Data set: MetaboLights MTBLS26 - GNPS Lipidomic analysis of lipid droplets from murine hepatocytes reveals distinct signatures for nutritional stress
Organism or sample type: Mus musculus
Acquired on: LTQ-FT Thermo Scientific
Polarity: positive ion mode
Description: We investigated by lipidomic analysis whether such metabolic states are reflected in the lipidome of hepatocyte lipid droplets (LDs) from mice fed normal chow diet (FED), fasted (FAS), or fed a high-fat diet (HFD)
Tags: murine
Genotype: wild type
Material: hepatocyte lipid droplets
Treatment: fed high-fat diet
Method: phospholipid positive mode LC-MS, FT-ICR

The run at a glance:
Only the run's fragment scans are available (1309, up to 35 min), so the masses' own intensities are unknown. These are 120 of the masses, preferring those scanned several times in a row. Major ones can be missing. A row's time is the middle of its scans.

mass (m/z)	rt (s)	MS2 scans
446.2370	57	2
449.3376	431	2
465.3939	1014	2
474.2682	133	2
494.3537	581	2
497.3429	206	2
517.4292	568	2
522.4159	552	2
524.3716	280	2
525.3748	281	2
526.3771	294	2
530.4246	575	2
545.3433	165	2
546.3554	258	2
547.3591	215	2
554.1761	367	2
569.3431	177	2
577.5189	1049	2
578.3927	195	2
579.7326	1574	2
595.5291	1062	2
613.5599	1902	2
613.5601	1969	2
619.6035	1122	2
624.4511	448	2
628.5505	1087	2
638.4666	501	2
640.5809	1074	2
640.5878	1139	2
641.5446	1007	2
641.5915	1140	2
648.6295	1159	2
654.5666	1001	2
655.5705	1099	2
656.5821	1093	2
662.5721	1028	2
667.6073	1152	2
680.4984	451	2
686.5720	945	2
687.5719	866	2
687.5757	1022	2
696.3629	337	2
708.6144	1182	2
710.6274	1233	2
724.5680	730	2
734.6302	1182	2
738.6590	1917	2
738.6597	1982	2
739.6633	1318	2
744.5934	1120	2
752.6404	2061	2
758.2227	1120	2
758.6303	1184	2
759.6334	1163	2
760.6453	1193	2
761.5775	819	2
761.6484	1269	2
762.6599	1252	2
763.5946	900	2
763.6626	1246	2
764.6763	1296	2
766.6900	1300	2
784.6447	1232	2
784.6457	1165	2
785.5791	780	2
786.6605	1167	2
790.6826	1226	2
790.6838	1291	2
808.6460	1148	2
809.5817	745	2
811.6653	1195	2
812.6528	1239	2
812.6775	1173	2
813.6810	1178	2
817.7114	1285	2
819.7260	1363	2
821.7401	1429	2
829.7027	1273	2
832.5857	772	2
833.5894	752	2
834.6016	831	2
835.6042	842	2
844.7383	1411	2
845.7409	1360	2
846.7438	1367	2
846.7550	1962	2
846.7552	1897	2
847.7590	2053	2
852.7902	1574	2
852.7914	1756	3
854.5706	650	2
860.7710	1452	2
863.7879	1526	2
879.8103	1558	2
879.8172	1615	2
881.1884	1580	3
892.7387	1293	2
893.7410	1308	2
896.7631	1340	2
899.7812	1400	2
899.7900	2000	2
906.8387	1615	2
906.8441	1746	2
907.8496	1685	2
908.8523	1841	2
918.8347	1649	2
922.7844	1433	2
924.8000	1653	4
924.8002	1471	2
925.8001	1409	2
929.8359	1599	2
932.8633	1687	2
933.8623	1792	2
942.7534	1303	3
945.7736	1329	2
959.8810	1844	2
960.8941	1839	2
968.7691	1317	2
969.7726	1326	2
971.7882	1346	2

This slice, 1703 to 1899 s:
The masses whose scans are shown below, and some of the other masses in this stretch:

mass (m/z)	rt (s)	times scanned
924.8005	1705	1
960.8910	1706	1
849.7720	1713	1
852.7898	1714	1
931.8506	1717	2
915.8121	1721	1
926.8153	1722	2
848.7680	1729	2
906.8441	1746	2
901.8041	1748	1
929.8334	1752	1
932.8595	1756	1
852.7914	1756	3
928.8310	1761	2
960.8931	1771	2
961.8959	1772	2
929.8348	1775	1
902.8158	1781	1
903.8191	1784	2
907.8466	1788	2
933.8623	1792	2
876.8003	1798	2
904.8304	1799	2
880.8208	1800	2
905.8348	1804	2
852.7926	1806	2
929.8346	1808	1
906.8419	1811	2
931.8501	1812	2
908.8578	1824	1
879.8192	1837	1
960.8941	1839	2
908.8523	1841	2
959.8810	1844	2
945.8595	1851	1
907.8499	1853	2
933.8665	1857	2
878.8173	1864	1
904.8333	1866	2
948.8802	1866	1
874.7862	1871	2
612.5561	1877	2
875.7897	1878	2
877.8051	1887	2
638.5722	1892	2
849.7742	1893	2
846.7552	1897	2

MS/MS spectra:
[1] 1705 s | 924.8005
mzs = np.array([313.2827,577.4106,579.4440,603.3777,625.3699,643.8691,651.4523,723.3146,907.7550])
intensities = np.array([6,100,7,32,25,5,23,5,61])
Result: Best ion formula, uncertain: C59H106NO6+. Some main peaks are unassigned, so the spectrum may be mixed.

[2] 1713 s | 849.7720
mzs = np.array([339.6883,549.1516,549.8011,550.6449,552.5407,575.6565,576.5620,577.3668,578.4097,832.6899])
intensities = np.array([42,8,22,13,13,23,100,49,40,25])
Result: Best ion formula, uncertain: C53H102NO6+. What was isolated is the M+1 isotope of that ion.

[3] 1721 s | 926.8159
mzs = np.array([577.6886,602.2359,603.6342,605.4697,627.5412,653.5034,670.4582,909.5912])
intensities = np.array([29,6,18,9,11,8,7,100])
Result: Best ion formula, uncertain: C59H108NO6+. Some main peaks are unassigned, so the spectrum may be mixed.

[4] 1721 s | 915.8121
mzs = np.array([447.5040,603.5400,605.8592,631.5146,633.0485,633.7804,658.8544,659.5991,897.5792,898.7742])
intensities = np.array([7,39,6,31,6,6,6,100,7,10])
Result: Best ion formula, uncertain: C57H107N2O6+. This ion alone may not settle the call. Confidence 0.58.

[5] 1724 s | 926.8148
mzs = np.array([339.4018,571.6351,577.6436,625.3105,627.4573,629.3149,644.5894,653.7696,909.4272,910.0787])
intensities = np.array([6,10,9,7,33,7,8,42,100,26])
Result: Best ion formula, uncertain: C59H108NO6+. Some main peaks are unassigned, so the spectrum may be mixed.

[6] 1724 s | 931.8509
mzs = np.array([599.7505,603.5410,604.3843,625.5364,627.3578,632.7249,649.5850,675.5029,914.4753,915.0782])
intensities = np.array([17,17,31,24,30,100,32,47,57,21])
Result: Best ion formula, uncertain: C59H112NO6+. What was isolated is the M+1 isotope of that ion.

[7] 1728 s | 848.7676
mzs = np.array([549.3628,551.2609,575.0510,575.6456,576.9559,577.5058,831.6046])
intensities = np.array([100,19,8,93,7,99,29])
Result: Best ion formula, uncertain: C53H102NO6+. This scan alone may not settle the call. Confidence 0.73.
Peak formulas, by exact mass:
575.6456: C41H83+

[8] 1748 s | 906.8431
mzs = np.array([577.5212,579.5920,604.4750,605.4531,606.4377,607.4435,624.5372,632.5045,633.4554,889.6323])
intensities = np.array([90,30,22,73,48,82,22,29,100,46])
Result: Best ion formula, uncertain: C57H112NO6+. Some main peaks are unassigned, so the spectrum may be mixed.

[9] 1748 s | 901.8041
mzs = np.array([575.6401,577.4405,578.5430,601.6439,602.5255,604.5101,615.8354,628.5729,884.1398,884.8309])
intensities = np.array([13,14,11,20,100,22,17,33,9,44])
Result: Best ion formula, uncertain: C57H106NO6+.

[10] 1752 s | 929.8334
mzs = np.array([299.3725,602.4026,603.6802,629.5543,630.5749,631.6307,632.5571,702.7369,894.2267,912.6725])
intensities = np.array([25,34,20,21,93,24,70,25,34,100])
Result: Best ion formula, uncertain: C59H110NO6+. What was isolated is the M+1 isotope of that ion.

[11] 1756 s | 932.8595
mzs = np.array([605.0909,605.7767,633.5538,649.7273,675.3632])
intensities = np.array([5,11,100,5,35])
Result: Best ion formula, uncertain: C59H114NO6+. This scan alone may not settle the call. Some main peaks are unassigned, so the spectrum may be mixed.

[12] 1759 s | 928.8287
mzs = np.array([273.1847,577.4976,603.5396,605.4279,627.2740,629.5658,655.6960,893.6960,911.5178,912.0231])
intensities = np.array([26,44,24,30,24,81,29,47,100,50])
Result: Best ion formula, uncertain: C59H110NO6+. Some main peaks are unassigned, so the spectrum may be mixed.

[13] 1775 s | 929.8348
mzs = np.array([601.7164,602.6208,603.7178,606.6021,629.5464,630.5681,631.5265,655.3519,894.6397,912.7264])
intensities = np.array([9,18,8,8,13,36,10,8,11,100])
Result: Best ion formula, uncertain: C59H110NO6+. What was isolated is the M+1 isotope of that ion.

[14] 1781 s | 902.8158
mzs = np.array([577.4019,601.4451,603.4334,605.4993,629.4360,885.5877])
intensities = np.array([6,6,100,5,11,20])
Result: Best ion formula, uncertain: C57H108NO6+. Some main peaks are unassigned, so the spectrum may be mixed.

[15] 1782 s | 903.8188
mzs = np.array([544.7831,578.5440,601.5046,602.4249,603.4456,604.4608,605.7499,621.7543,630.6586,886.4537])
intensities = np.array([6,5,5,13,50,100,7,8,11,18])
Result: Best ion formula, uncertain: C57H108NO6+. What was isolated is the M+1 isotope of that ion.

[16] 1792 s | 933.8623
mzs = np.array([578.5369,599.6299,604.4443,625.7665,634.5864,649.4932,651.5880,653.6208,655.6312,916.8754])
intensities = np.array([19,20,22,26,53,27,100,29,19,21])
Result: Best ion formula, uncertain: C59H114NO6+. What was isolated is the M+1 isotope of that ion.

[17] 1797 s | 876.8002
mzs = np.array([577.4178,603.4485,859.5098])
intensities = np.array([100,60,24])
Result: Best ion formula, uncertain: C55H106NO6+. This scan alone may not settle the call. Some main peaks are unassigned, so the spectrum may be mixed.

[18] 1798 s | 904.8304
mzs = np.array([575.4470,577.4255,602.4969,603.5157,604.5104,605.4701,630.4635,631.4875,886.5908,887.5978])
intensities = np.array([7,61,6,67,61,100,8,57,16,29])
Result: Best ion formula, uncertain: C57H110NO6+. This scan alone may not settle the call. Some main peaks are unassigned, so the spectrum may be mixed.

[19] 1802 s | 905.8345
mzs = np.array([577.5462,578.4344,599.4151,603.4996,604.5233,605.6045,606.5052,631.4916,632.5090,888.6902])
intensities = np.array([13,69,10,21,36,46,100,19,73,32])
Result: Best ion formula, uncertain: C57H110NO6+. What was isolated is the M+1 isotope of that ion.

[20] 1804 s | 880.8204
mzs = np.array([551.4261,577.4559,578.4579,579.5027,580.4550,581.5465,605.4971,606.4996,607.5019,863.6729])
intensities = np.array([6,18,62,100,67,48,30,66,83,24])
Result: Best ion formula, uncertain: C55H108NO6+. What was isolated is the M+2 isotope of that ion.

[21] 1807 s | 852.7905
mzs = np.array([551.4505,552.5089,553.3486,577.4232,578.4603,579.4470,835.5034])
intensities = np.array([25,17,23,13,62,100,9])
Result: Best ion formula, uncertain: C53H104NO6+. What was isolated is the M+2 isotope of that ion.

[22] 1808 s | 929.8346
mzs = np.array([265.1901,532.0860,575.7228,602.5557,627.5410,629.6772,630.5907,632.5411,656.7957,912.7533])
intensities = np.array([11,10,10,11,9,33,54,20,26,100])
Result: Best ion formula, uncertain: C59H110NO6+. What was isolated is the M+1 isotope of that ion.

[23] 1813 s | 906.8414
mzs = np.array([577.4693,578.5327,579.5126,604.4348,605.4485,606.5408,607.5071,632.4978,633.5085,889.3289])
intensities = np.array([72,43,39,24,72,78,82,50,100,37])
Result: Best ion formula, uncertain: C57H112NO6+. This scan alone may not settle the call. Some main peaks are unassigned, so the spectrum may be mixed.

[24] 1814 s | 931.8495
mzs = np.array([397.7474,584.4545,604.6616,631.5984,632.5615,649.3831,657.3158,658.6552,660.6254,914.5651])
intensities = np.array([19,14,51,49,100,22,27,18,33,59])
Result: Best ion formula, uncertain: C59H112NO6+. What was isolated is the M+1 isotope of that ion. Confidence 0.73.

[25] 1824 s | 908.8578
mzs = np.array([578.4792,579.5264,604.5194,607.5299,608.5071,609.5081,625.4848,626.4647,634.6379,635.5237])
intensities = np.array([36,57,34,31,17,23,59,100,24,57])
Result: Best ion formula, uncertain: C57H114NO6+. Some main peaks are unassigned, so the spectrum may be mixed.

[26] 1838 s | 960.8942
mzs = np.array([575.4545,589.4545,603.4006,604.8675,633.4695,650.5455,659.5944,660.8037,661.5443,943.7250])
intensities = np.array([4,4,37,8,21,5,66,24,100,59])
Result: Best ion formula, uncertain: C61H118NO6+. Some main peaks are unassigned, so the spectrum may be mixed.

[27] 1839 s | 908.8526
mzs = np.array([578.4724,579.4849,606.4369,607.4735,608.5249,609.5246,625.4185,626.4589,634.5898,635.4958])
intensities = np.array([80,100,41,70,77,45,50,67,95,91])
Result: Best ion formula, uncertain: C57H112NO6+. What was isolated is the M+2 isotope of that ion.

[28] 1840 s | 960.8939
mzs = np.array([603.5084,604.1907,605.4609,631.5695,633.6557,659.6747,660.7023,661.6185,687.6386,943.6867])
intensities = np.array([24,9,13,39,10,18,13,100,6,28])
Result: Best ion formula, uncertain: C61H118NO6+.
Peak formulas, by exact mass:
661.6185: C43H81O4+
660.7023: C45H90NO+
659.6747: C45H87O2+
633.6557: C43H85O2+
631.5695: C41H75O4+

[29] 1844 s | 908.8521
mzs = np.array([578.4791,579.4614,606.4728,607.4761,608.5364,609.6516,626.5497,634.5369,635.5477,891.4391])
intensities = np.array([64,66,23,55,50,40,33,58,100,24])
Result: Best ion formula, uncertain: C57H112NO6+. What was isolated is the M+2 isotope of that ion.

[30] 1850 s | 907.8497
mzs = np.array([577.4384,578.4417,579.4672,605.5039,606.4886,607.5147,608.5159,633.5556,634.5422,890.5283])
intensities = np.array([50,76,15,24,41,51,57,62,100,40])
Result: Best ion formula, uncertain: C57H112NO6+. What was isolated is the M+1 isotope of that ion.

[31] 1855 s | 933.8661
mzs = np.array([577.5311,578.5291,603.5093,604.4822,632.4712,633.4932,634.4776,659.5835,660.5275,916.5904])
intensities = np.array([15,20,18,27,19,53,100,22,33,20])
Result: Best ion formula, uncertain: C59H114NO6+. What was isolated is the M+1 isotope of that ion.

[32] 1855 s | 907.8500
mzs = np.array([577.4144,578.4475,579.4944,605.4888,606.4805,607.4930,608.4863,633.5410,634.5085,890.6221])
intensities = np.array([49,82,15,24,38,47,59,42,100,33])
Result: Best ion formula, uncertain: C57H112NO6+. What was isolated is the M+1 isotope of that ion.

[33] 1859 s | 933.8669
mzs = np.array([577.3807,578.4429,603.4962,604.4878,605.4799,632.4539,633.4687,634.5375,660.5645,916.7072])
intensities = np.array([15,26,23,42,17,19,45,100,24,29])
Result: Best ion formula, uncertain: C59H114NO6+. What was isolated is the M+1 isotope of that ion.

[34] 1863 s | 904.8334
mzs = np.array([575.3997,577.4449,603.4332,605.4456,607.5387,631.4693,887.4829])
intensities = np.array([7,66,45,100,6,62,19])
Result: Best ion formula, uncertain: C57H110NO6+. Some main peaks are unassigned, so the spectrum may be mixed.

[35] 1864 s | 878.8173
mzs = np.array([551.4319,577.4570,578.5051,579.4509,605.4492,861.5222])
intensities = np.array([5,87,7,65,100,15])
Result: Best ion formula, uncertain: C55H108NO6+. Some main peaks are unassigned, so the spectrum may be mixed.

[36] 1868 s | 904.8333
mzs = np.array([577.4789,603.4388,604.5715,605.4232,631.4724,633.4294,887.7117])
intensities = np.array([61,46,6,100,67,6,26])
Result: Best ion formula, uncertain: C57H110NO6+. Some main peaks are unassigned, so the spectrum may be mixed.

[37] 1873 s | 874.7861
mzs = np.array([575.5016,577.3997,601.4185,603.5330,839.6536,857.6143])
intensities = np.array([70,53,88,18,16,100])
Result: Best ion formula, uncertain: C55H104NO6+. Some main peaks are unassigned, so the spectrum may be mixed.

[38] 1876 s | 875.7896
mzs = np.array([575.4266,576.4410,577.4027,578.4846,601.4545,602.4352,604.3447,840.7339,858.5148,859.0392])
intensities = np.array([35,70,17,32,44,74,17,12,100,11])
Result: Best ion formula, uncertain: C55H104NO6+. What was isolated is the M+1 isotope of that ion.

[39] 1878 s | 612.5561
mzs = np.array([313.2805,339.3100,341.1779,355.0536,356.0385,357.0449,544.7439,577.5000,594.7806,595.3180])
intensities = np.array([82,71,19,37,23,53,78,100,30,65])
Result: Best ion formula, uncertain: C37H74NO5+. Some main peaks are unassigned, so the spectrum may be mixed.

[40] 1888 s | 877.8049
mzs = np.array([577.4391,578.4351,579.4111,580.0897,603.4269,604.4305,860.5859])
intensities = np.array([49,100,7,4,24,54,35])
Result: Best ion formula, uncertain: C55H106NO6+. What was isolated is the M+1 isotope of that ion.

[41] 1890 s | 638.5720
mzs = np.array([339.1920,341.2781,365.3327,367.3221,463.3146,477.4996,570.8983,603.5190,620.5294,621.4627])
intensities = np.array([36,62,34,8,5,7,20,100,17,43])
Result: Best ion formula, uncertain: C39H76NO5+. This scan alone may not settle the call. Some main peaks are unassigned, so the spectrum may be mixed.

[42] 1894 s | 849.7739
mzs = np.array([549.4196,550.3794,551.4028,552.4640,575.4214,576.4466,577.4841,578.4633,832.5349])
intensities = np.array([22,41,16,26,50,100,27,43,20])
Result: Best ion formula, uncertain: C53H102NO6+. What was isolated is the M+1 isotope of that ion.

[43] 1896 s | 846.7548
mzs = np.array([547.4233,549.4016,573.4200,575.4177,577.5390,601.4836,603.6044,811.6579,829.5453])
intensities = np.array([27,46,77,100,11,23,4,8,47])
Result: Best ion formula, uncertain: C53H100NO6+. This scan alone may not settle the call. Some main peaks are unassigned, so the spectrum may be mixed.

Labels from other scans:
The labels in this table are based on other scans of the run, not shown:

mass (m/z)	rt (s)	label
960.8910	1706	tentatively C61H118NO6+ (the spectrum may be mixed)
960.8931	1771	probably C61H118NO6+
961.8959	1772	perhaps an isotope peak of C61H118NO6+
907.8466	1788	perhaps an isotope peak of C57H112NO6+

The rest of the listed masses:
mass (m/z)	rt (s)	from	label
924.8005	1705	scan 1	tentatively C59H106NO6+ (the spectrum may be mixed)
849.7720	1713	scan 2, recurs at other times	perhaps an isotope peak of C53H102NO6+ (perhaps background, or a peak's tail)
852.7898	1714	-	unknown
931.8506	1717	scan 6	perhaps an isotope peak of C59H112NO6+
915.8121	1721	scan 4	tentatively C57H107N2O6+
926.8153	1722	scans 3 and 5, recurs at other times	tentatively C59H108NO6+ (the spectrum may be mixed) (perhaps background, or a peak's tail)
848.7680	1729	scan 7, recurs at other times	tentatively C53H102NO6+ (perhaps background, or a peak's tail)
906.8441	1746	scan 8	tentatively C57H112NO6+ (the spectrum may be mixed)
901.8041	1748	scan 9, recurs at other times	perhaps an isotope peak of C57H106NO6+ (perhaps background, or a peak's tail)
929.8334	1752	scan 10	perhaps an isotope peak of C59H110NO6+
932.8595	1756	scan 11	tentatively C59H114NO6+ (the spectrum may be mixed)
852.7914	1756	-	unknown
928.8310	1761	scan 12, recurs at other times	tentatively C59H110NO6+ (the spectrum may be mixed) (perhaps background, or a peak's tail)
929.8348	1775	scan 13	perhaps an isotope peak of C59H110NO6+
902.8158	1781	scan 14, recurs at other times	tentatively C57H108NO6+ (the spectrum may be mixed) (perhaps background, or a peak's tail)
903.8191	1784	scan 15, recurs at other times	perhaps an isotope peak of C57H108NO6+ (perhaps background, or a peak's tail)
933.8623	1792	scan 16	perhaps an isotope peak of C59H114NO6+
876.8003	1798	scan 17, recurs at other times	tentatively C55H106NO6+ (the spectrum may be mixed) (perhaps background, or a peak's tail)
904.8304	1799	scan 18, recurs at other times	tentatively C57H110NO6+ (the spectrum may be mixed) (perhaps background, or a peak's tail)
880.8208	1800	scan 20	perhaps an isotope peak of C55H108NO6+
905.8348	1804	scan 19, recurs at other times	perhaps an isotope peak of C57H110NO6+ (perhaps background, or a peak's tail)
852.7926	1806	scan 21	perhaps an isotope peak of C53H104NO6+
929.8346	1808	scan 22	perhaps an isotope peak of C59H110NO6+
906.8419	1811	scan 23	tentatively C57H112NO6+ (the spectrum may be mixed)
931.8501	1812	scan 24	perhaps an isotope peak of C59H112NO6+
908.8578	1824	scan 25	tentatively C57H114NO6+ (the spectrum may be mixed)
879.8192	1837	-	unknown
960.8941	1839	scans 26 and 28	tentatively C61H118NO6+ (the spectrum may be mixed)
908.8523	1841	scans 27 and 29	perhaps an isotope peak of C57H112NO6+
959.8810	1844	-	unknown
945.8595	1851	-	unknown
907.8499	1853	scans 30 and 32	perhaps an isotope peak of C57H112NO6+
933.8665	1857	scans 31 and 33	perhaps an isotope peak of C59H114NO6+
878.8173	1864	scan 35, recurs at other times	tentatively C55H108NO6+ (the spectrum may be mixed) (perhaps background, or a peak's tail)
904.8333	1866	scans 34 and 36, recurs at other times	tentatively C57H110NO6+ (the spectrum may be mixed) (perhaps background, or a peak's tail)
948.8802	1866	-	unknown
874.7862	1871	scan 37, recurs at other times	tentatively C55H104NO6+ (the spectrum may be mixed) (perhaps background, or a peak's tail)
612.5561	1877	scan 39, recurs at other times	tentatively C37H74NO5+ (the spectrum may be mixed) (perhaps background, or a peak's tail)
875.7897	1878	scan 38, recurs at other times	perhaps an isotope peak of C55H104NO6+ (perhaps background, or a peak's tail)
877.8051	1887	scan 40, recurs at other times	perhaps an isotope peak of C55H106NO6+ (perhaps background, or a peak's tail)
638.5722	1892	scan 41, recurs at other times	tentatively C39H76NO5+ (the spectrum may be mixed) (perhaps background, or a peak's tail)
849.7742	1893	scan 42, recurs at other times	perhaps an isotope peak of C53H102NO6+ (perhaps background, or a peak's tail)
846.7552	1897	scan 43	tentatively C53H100NO6+ (the spectrum may be mixed)